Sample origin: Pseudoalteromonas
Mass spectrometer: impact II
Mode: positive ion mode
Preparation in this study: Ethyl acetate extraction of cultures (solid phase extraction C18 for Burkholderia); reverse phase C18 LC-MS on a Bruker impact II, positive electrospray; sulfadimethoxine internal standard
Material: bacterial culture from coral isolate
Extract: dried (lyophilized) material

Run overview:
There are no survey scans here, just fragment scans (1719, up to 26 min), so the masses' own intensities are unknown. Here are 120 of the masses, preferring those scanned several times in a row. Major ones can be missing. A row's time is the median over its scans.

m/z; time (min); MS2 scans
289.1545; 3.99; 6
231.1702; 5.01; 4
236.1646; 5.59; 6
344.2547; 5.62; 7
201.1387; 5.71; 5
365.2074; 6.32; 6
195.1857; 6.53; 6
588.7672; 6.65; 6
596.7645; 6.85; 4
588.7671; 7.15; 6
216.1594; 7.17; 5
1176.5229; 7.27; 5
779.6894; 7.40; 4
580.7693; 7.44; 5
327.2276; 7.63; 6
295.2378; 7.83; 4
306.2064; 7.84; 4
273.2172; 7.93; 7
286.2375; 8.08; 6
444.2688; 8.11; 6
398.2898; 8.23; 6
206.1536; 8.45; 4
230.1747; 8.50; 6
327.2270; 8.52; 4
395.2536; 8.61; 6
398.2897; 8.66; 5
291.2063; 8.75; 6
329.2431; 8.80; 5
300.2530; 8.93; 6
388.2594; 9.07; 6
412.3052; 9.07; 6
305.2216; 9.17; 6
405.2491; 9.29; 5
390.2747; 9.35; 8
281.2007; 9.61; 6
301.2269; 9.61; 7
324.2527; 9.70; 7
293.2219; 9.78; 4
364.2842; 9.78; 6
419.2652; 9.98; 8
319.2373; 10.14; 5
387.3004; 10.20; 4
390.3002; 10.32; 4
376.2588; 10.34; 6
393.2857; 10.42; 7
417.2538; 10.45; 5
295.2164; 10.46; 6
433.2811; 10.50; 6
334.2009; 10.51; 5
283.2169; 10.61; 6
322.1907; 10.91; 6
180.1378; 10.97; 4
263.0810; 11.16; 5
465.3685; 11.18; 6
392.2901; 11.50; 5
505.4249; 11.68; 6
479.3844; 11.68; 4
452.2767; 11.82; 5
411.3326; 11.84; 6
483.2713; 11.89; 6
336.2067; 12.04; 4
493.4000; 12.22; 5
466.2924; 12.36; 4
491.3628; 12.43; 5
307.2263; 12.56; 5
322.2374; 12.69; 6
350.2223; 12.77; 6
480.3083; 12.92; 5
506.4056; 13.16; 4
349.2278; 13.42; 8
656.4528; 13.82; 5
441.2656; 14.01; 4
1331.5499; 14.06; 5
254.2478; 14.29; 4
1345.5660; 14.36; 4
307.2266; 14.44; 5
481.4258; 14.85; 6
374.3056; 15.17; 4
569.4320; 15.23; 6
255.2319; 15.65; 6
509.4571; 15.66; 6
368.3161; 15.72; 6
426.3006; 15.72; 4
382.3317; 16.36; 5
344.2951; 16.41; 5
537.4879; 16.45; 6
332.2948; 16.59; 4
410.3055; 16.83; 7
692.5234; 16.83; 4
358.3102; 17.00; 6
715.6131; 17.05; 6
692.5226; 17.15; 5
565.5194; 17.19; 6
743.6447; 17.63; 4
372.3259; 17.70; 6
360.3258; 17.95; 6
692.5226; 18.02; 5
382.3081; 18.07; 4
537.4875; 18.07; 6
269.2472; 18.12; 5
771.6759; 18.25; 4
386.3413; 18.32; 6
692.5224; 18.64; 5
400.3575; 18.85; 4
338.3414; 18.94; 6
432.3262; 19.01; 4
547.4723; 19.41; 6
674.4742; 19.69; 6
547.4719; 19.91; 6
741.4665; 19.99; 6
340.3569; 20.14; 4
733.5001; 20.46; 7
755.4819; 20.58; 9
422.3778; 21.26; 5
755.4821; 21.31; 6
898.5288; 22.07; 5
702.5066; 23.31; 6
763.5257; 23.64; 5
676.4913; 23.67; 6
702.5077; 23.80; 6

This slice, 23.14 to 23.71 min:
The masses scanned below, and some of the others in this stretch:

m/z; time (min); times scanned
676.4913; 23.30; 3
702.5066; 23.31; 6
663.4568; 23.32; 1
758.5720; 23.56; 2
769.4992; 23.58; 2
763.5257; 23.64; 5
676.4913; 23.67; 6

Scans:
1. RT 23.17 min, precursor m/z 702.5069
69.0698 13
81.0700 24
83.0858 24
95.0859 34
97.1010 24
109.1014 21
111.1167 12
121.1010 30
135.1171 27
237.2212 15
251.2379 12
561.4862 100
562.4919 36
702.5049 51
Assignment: [M+H]+ of PE 33:2, C38H72NO8P (rule-based lipid annotation). Sum composition; the individual chains are not resolved.
Assigned peaks: 702.5049 = precursor; 561.4862 = C36H65O4+; 251.2379 = C17H31O+; 237.2212 = C16H29O+; 135.1171 = C10H15+; 121.1010 = C9H13+; 111.1167 = C8H15+; 109.1014 = C8H13+; 97.1010 = C7H13+; 95.0859 = C7H11+; 83.0858 = C6H11+; 81.0700 = C6H9+; 69.0698 = C5H9+

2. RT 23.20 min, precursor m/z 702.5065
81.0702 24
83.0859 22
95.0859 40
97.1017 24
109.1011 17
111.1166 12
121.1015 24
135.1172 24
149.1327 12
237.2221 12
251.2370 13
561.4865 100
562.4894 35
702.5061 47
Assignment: PE 33:2, C38H72NO8P, [M+H]+; phosphatidylethanolamine by its class-specific fragments.
Assigned peaks: 702.5061 = precursor; 561.4865 = C36H65O4+; 251.2370 = C17H31O+; 237.2221 = C16H29O+; 149.1327 = C11H17+; 135.1172 = C10H15+; 121.1015 = C9H13+; 111.1166 = C8H15+; 109.1011 = C8H13+; 97.1017 = C7H13+; 95.0859 = C7H11+; 83.0859 = C6H11+; 81.0702 = C6H9+

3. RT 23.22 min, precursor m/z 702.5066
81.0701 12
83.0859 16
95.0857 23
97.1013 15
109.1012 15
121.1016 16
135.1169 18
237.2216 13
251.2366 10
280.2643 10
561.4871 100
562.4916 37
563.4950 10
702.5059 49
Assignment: Fragments are those of a phosphatidylethanolamine. Mass fits PE 33:2, C38H72NO8P, as [M+H]+.
Assigned peaks: 702.5059 = precursor; 561.4871 = C36H65O4+; 280.2643 = C18H34NO+; 251.2366 = C17H31O+; 237.2216 = C16H29O+; 135.1169 = C10H15+; 121.1016 = C9H13+; 109.1012 = C8H13+; 97.1013 = C7H13+; 95.0857 = C7H11+; 83.0859 = C6H11+; 81.0701 = C6H9+

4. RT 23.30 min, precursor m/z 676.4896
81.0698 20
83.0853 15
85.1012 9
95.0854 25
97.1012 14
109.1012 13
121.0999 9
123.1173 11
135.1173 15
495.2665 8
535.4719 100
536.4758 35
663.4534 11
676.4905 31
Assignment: PE 31:1, C36H70NO8P, [M+H]+; phosphatidylethanolamine by its class-specific fragments. Sum composition; the individual chains are not resolved.
Assigned peaks: 676.4905 = precursor; 535.4719 = C34H63O4+; 135.1173 = C10H15+; 123.1173 = C9H15+; 109.1012 = C8H13+; 97.1012 = C7H13+; 95.0854 = C7H11+; 85.1012 = C6H13+; 83.0853 = C6H11+; 81.0698 = C6H9+

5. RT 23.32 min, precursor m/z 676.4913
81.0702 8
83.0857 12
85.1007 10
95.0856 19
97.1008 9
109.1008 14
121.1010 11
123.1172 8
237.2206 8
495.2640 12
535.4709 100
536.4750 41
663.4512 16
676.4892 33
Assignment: Lipid: PE 31:1 (C36H70NO8P, [M+H]+).
Assigned peaks: 676.4892 = precursor; 535.4709 = C34H63O4+; 237.2206 = C16H29O+; 123.1172 = C9H15+; 121.1010 = C9H13+; 109.1008 = C8H13+; 97.1008 = C7H13+; 95.0856 = C7H11+; 85.1007 = C6H13+; 83.0857 = C6H11+; 81.0702 = C6H9+

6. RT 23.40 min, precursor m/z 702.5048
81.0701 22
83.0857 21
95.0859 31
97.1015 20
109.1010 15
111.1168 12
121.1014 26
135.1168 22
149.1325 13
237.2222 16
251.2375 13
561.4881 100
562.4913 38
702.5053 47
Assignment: Lipid: PE 33:2 (C38H72NO8P, [M+H]+).
Assigned peaks: 702.5053 = precursor; 561.4881 = C36H65O4+; 251.2375 = C17H31O+; 237.2222 = C16H29O+; 149.1325 = C11H17+; 135.1168 = C10H15+; 121.1014 = C9H13+; 111.1168 = C8H15+; 109.1010 = C8H13+; 97.1015 = C7H13+; 95.0859 = C7H11+; 83.0857 = C6H11+; 81.0701 = C6H9+

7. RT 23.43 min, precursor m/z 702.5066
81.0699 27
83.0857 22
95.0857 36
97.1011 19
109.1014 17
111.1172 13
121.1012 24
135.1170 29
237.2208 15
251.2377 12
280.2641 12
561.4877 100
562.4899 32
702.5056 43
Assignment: Level 3: PE 33:2 | C38H72NO8P | [M+H]+.
Assigned peaks: 702.5056 = precursor; 561.4877 = C36H65O4+; 280.2641 = C18H34NO+; 251.2377 = C17H31O+; 237.2208 = C16H29O+; 135.1170 = C10H15+; 121.1012 = C9H13+; 111.1172 = C8H15+; 109.1014 = C8H13+; 97.1011 = C7H13+; 95.0857 = C7H11+; 83.0857 = C6H11+; 81.0699 = C6H9+

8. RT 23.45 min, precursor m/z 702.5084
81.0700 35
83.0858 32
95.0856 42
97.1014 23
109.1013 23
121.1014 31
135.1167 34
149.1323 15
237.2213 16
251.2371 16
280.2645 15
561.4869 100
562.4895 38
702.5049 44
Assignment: [M+H]+ of PE 33:2, C38H72NO8P (rule-based lipid annotation). Only the total of carbons and double bonds is known.
Assigned peaks: 702.5049 = precursor; 561.4869 = C36H65O4+; 280.2645 = C18H34NO+; 251.2371 = C17H31O+; 237.2213 = C16H29O+; 149.1323 = C11H17+; 135.1167 = C10H15+; 121.1014 = C9H13+; 109.1013 = C8H13+; 97.1014 = C7H13+; 95.0856 = C7H11+; 83.0858 = C6H11+; 81.0700 = C6H9+

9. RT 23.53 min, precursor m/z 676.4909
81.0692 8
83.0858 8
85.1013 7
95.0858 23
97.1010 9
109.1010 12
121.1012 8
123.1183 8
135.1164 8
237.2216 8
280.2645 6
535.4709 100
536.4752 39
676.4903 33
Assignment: [M+H]+ of PE 31:1, C36H70NO8P (rule-based lipid annotation). Sum composition; the individual chains are not resolved.
Assigned peaks: 676.4903 = precursor; 535.4709 = C34H63O4+; 280.2645 = C18H34NO+; 237.2216 = C16H29O+; 135.1164 = C10H15+; 121.1012 = C9H13+; 109.1010 = C8H13+; 97.1010 = C7H13+; 95.0858 = C7H11+; 85.1013 = C6H13+; 83.0858 = C6H11+; 81.0692 = C6H9+

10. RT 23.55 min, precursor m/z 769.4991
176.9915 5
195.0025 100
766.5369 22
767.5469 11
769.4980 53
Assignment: Ion C40H75NaO10P+, likely [M+Na]+ of C40H75O10P; structure open. Likely class: Glycerophospholipids.
Assigned peaks: 769.4980 = precursor; 195.0025 = C3H9NaO6P+; 176.9915 = C3H7NaO5P+

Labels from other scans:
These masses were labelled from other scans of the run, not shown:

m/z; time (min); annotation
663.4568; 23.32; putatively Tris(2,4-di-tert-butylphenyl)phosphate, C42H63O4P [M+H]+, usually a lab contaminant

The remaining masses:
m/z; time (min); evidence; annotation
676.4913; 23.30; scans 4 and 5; PE 31:1, C36H70NO8P [M+H]+
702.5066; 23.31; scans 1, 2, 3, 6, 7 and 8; PE 33:2, C38H72NO8P [M+H]+
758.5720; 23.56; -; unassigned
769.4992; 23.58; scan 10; probably C40H75O10P [M+Na]+
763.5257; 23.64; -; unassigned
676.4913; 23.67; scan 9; PE 31:1, C36H70NO8P [M+H]+